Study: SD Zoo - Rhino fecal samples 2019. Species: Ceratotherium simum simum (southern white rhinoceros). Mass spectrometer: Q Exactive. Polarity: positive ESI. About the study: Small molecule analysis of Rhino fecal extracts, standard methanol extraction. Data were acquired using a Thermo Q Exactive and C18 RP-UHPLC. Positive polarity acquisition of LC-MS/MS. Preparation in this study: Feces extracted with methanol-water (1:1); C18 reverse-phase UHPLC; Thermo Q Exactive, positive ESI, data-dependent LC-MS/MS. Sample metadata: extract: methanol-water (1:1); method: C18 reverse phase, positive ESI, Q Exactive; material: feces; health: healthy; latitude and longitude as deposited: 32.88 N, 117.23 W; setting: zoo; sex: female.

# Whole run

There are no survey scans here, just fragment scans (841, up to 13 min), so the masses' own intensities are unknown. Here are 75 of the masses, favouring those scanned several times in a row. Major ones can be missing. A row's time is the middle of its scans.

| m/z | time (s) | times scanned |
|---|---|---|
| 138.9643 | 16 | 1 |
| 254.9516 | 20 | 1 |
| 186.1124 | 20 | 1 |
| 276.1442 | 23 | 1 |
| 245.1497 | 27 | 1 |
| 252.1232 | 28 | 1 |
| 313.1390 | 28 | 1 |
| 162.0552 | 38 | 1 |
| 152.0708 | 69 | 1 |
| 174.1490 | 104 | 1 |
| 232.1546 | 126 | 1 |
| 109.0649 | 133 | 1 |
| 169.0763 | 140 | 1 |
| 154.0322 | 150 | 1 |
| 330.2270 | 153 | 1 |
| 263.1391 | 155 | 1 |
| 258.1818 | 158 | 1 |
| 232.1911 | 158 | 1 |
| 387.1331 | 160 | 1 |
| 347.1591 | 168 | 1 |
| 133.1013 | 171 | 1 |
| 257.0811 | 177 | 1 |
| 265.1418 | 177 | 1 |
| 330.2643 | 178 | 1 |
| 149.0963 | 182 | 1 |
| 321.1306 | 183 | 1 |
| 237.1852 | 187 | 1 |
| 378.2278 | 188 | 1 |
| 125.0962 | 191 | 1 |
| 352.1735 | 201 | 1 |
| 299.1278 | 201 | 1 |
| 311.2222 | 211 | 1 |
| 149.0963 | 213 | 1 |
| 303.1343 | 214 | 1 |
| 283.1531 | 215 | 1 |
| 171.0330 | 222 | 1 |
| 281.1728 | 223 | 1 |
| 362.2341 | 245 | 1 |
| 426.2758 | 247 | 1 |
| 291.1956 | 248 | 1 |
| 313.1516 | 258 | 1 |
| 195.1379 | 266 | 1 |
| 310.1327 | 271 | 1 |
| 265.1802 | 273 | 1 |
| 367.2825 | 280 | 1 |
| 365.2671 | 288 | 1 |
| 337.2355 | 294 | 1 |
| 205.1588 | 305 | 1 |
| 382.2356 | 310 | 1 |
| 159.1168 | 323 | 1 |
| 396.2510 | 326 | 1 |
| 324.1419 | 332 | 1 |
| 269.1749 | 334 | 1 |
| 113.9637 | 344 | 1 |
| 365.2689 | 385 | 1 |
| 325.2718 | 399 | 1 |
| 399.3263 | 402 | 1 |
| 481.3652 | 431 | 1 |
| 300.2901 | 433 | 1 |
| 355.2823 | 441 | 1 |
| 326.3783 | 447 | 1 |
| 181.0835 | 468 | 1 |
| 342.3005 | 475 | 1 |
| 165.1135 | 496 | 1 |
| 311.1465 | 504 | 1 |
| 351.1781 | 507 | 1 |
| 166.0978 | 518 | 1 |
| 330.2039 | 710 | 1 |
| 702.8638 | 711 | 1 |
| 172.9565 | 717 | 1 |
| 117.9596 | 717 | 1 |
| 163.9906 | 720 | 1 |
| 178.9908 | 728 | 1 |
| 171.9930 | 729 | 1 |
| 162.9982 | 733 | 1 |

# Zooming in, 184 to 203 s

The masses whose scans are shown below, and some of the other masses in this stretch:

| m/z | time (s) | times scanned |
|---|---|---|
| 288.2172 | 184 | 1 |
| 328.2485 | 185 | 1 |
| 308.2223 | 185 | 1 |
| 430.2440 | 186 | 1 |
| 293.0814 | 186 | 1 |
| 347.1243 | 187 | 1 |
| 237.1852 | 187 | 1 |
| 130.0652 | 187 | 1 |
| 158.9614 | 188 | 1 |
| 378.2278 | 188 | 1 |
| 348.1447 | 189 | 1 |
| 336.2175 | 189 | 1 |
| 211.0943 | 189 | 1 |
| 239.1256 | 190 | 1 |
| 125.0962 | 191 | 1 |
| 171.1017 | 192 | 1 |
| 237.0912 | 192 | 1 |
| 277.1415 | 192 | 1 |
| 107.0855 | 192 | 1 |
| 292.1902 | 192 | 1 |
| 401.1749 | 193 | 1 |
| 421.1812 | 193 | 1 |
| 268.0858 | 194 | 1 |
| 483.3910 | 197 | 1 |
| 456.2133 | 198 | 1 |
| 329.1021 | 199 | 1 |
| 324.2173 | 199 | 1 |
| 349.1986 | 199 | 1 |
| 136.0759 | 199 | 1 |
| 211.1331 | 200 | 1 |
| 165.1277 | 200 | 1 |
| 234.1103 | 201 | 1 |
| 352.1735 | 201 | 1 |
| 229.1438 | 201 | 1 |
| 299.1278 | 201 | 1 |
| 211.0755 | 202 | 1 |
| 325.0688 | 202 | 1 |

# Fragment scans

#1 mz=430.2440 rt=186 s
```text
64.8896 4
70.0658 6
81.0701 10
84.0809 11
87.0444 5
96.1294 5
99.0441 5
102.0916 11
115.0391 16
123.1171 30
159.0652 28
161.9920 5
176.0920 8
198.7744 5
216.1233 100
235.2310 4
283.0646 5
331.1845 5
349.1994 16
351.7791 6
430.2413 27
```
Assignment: [M+H]+ of C21H35NO8, probably COC(=O)CCC(=O)OCCN1C(C)(C)CC(OC(=O)CCC(=O)OC)CC1(C)C. Estimated probability 0.75.
Annotated peaks:
- 70.0658: C4H8N+
- 81.0701: C6H9+
- 84.0809: C5H10N+ tetrahydropyridinium (piperidine type)
- 87.0444: C4H7O2+ (piece *CCC(=O)OC)
- 99.0441: C5H7O2+
- 102.0916: C5H12NO+
- 115.0391: C5H7O3+ (piece *C(=O)CCC(=O)OC)
- 123.1171: C9H15+
- 159.0652: C7H11O4+ (piece *CCOC(=O)CCC(=O)OC)
- 176.0920: C7H14NO4+
- 216.1233: C10H18NO4+
- 430.2413: C21H36NO8+ precursor
Structure candidates for C21H35NO8 [M+H]+, most likely first:
- COC(=O)CCC(=O)OCCN1C(C)(C)CC(OC(=O)CCC(=O)OC)CC1(C)C 75%
- something else 25%

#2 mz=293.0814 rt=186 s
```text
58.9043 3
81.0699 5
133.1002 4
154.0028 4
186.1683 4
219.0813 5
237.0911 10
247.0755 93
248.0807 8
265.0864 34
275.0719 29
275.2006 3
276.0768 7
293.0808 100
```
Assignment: Ion C18H13O4+, likely [M+H]+ of C18H12O4; structure open. Estimated probability 0.89.
Annotated peaks:
- 219.0813: C16H11O+
- 237.0911: C16H13O2+
- 247.0755: C17H11O2+
- 265.0864: C17H13O3+
- 293.0808: C18H13O4+ precursor
Structure candidates for C18H12O4 [M+H]+, most likely first:
- Polyporic acid, O=C1C(O)=C(c2ccccc2)C(=O)C(O)=C1c1ccccc1 47%
- Tanshinol A, Cc1coc2c1C(=O)C(=O)c1c-2ccc2c(CO)cccc12 16%
- 2,3-dihydroxy-2,3-dihydrochrysene-1,4-dione, O=C1c2ccc3c(ccc4ccccc43)c2C(=O)C(O)C1O 5%
- something else 32%

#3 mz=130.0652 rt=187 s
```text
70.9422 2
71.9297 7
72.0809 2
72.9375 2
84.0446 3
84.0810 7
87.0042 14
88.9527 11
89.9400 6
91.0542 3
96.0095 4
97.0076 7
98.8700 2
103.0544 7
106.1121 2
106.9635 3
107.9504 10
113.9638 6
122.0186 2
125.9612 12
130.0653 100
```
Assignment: Best ion formula, uncertain: C9H8N+.

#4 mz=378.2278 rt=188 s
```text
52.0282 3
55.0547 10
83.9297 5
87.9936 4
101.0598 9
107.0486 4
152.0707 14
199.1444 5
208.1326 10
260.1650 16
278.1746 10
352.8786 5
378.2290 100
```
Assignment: Best ion formula, uncertain: C21H32NO5+. This scan alone may not settle the call. Estimated probability 0.78.
Annotated peaks:
- 55.0547: C4H7+
- 101.0598: C5H9O2+
- 107.0486: C7H7O+
- 152.0707: C8H10NO2+
- 208.1326: C12H18NO2+
- 260.1650: C16H22NO2+
- 278.1746: C16H24NO3+
- 378.2290: C21H32NO5+ precursor

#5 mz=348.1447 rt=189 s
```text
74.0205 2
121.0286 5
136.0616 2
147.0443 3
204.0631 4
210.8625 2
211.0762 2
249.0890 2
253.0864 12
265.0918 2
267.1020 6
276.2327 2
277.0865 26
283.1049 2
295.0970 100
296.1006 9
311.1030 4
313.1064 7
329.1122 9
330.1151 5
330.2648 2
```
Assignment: Ion C18H22NO6+, likely [M+NH4]+ of C18H18O6; structure open. Estimated probability 0.96.
Annotated peaks:
- 121.0286: C7H5O2+
- 253.0864: C16H13O3+
- 267.1020: C17H15O3+
- 277.0865: C18H13O3+
- 295.0970: C18H15O4+
- 313.1064: C18H17O5+
Structure candidates for C18H18O6 [M+NH4]+, most likely first:
- O=C(O)CCc1ccc(Oc2cc(CCC(=O)O)ccc2O)cc1 9%
- O=C(O)CCc1ccc(O)c(-c2cc(CCC(=O)O)ccc2O)c1 8%
- O=C(O)CC(c1cccc(O)c1)C(CC(=O)O)c1cccc(O)c1 (in silico) 3%
- something else 80%

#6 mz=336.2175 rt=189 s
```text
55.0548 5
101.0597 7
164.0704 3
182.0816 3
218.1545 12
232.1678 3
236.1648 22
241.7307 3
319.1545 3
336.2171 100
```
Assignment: The ion is C19H30NO4+. Estimated probability 0.99.
Annotated peaks:
- 55.0548: C4H7+
- 101.0597: C5H9O2+
- 164.0704: C9H10NO2+
- 182.0816: C9H12NO3+
- 218.1545: C14H20NO+
- 236.1648: C14H22NO2+
- 336.2171: C19H30NO4+ precursor

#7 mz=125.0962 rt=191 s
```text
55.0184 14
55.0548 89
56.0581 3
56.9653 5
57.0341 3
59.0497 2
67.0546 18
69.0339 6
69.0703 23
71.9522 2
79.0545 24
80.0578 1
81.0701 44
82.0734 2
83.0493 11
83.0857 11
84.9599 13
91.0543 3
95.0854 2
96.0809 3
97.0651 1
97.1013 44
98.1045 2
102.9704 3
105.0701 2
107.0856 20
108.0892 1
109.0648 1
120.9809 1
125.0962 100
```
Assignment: The ion is C8H13O+. Estimated probability 1.00.
Annotated peaks:
- 55.0184: C3H3O+
- 55.0548: C4H7+
- 67.0546: C5H7+
- 69.0339: C4H5O+
- 69.0703: C5H9+
- 79.0545: C6H7+
- 81.0701: C6H9+
- 83.0493: C5H7O+
- 83.0857: C6H11+
- 97.1013: C7H13+
- 107.0856: C8H11+
- 125.0962: C8H13O+ precursor

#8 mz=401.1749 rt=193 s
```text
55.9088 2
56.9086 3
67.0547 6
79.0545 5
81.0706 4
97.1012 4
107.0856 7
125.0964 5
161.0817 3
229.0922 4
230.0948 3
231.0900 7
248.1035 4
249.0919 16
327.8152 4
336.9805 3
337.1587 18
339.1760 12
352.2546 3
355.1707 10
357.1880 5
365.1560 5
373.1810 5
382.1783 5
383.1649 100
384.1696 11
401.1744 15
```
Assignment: Formula only (level 4): ion C26H25O4+; adduct uncertain.
Annotated peaks:
- 67.0547: C5H7+
- 79.0545: C6H7+
- 107.0856: C8H11+
- 125.0964: C8H13O+
- 249.0919: C17H13O2+
- 337.1587: C25H21O+
- 339.1760: C25H23O+
- 355.1707: C25H23O2+
- 373.1810: C25H25O3+
- 383.1649: C26H23O3+
- 401.1744: C26H25O4+ precursor

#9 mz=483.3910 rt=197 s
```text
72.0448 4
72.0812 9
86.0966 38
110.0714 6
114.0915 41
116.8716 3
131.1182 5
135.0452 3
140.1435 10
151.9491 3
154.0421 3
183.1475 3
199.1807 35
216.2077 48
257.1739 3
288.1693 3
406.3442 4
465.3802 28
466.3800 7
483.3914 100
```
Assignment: Ion C26H51N4O4+, likely [M+H]+ of C26H50N4O4; structure open. Estimated probability 0.73.
Annotated peaks:
- 72.0448: C3H6NO+
- 72.0812: C4H10N+
- 86.0966: C5H12N+
- 110.0714: C5H8N3+
- 114.0915: C6H12NO+
- 131.1182: C6H15N2O+
- 135.0452: C8H7O2+
- 140.1435: C9H18N+
- 199.1807: C11H23N2O+
- 216.2077: C11H26N3O+
- 406.3442: C24H44N3O2+
- 465.3802: C26H49N4O3+
- 483.3914: C26H51N4O4+ precursor

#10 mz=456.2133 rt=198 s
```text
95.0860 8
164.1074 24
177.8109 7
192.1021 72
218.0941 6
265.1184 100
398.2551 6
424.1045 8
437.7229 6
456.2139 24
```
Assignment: The ion is C24H30N3O6+. Estimated probability 0.96.
Annotated peaks:
- 95.0860: C7H11+
- 164.1074: C10H14NO+
- 192.1021: C11H14NO2+
- 265.1184: C13H17N2O4+
- 456.2139: C24H30N3O6+ precursor

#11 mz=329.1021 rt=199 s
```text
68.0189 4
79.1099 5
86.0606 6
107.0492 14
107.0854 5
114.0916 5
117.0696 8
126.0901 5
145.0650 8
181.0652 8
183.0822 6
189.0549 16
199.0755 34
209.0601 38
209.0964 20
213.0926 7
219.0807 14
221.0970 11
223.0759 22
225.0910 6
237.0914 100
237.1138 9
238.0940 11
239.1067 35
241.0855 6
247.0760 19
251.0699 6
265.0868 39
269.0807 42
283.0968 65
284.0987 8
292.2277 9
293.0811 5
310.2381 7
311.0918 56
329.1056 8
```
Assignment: The ion is C18H17O6+. Estimated probability 1.00.
Annotated peaks:
- 107.0492: C7H7O+
- 107.0854: C8H11+
- 117.0696: C9H9+
- 145.0650: C10H9O+
- 181.0652: C13H9O+
- 189.0549: C11H9O3+
- 199.0755: C13H11O2+
- 209.0601: C14H9O2+
- 209.0964: C15H13O+
- 219.0807: C16H11O+
- 221.0970: C16H13O+
- 223.0759: C15H11O2+
- 225.0910: C15H13O2+
- 237.0914: C16H13O2+
- 239.1067: C16H15O2+
- 241.0855: C15H13O3+
- 247.0760: C17H11O2+
- 251.0699: C16H11O3+
- 265.0868: C17H13O3+
- 269.0807: C16H13O4+
- 283.0968: C17H15O4+
- 293.0811: C18H13O4+
- 311.0918: C18H15O5+
- 329.1056: C18H17O6+ precursor

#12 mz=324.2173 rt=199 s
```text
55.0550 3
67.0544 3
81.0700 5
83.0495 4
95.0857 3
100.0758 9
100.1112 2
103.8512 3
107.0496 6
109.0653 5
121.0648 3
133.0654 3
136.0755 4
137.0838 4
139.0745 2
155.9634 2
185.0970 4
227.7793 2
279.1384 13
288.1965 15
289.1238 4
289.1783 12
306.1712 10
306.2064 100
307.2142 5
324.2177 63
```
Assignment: Ion C18H30NO4+, likely [M+H]+ of C18H29NO4; structure open. Estimated probability 0.83.
Annotated peaks:
- 81.0700: C6H9+
- 100.0758: C5H10NO+
- 107.0496: C7H7O+
- 109.0653: C7H9O+
- 136.0755: C8H10NO+
- 288.1965: C18H26NO2+
- 306.2064: C18H28NO3+
- 324.2177: C18H30NO4+ precursor

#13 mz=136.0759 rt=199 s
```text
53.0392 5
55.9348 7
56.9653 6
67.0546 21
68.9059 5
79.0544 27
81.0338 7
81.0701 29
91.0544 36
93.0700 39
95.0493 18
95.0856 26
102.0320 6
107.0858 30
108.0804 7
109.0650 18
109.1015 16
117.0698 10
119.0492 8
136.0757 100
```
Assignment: The ion is C8H10NO+. Estimated probability 1.00.
Annotated peaks:
- 53.0392: C4H5+
- 67.0546: C5H7+
- 79.0544: C6H7+
- 81.0338: C5H5O+
- 81.0701: C6H9+
- 91.0544: C7H7+
- 93.0700: C7H9+
- 95.0493: C6H7O+
- 108.0804: C7H10N+
- 109.0650: C7H9O+
- 119.0492: C8H7O+
- 136.0757: C8H10NO+ precursor

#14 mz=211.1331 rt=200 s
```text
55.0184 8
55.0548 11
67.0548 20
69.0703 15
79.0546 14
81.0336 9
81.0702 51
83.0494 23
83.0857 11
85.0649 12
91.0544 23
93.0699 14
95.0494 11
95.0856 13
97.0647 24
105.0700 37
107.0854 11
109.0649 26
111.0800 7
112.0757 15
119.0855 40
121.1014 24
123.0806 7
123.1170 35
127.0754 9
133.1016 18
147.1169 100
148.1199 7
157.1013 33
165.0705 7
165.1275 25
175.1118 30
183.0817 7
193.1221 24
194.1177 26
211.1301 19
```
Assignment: The ion is C12H19O3+. Estimated probability 1.00.
Annotated peaks:
- 55.0184: C3H3O+
- 55.0548: C4H7+
- 67.0548: C5H7+
- 69.0703: C5H9+
- 79.0546: C6H7+
- 81.0336: C5H5O+
- 81.0702: C6H9+
- 83.0494: C5H7O+
- 83.0857: C6H11+
- 85.0649: C5H9O+
- 91.0544: C7H7+
- 93.0699: C7H9+
- 95.0494: C6H7O+
- 95.0856: C7H11+
- 97.0647: C6H9O+
- 105.0700: C8H9+
- 107.0854: C8H11+
- 109.0649: C7H9O+
- 111.0800: C7H11O+
- 119.0855: C9H11+
- 121.1014: C9H13+
- 123.0806: C8H11O+
- 123.1170: C9H15+
- 127.0754: C7H11O2+
- 133.1016: C10H13+
- 147.1169: C11H15+
- 157.1013: C12H13+
- 165.1275: C11H17O+
- 175.1118: C12H15O+
- 193.1221: C12H17O2+

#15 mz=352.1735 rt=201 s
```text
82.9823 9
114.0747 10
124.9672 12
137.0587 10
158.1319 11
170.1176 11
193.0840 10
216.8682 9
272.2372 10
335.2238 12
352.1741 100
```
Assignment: Best ion formula, uncertain: C16H27NNaO6+. This scan alone may not settle the call.

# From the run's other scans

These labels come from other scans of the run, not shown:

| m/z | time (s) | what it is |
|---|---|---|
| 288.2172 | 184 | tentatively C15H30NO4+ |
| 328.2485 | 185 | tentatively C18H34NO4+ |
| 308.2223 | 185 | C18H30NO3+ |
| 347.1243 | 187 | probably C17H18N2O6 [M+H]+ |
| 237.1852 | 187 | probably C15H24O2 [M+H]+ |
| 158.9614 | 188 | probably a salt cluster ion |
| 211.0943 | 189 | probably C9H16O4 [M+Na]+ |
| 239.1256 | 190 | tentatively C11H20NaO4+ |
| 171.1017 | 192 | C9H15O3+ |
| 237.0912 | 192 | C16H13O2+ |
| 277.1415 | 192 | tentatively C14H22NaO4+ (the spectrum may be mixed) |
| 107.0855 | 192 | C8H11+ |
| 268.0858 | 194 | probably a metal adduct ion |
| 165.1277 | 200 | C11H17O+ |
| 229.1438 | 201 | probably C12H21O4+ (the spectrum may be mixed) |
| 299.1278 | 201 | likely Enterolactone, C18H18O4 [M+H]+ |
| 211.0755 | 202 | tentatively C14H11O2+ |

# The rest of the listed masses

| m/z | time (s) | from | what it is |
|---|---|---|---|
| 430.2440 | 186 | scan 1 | likely COC(=O)CCC(=O)OCCN1C(C)(C)CC(OC(=O)CCC(=O)OC)CC1(C)C, C21H35NO8 [M+H]+, usually a lab contaminant |
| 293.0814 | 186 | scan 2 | probably C18H12O4 [M+H]+ |
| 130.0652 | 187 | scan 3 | tentatively C9H8N+ |
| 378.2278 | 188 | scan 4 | tentatively C21H32NO5+ |
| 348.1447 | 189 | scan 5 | probably C18H18O6 [M+NH4]+ |
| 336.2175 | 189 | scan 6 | C19H30NO4+ |
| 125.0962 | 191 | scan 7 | C8H13O+ |
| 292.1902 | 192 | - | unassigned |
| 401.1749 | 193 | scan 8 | C26H25O4+ |
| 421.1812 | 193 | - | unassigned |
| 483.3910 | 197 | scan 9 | probably C26H50N4O4 [M+H]+ |
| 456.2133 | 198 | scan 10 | C24H30N3O6+ |
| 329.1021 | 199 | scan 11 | C18H17O6+ |
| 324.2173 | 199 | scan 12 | probably C18H29NO4 [M+H]+ |
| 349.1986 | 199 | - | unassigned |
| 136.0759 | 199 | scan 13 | C8H10NO+ |
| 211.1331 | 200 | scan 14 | C12H19O3+ |
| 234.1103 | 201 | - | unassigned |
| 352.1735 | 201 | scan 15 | tentatively C16H27NNaO6+ |
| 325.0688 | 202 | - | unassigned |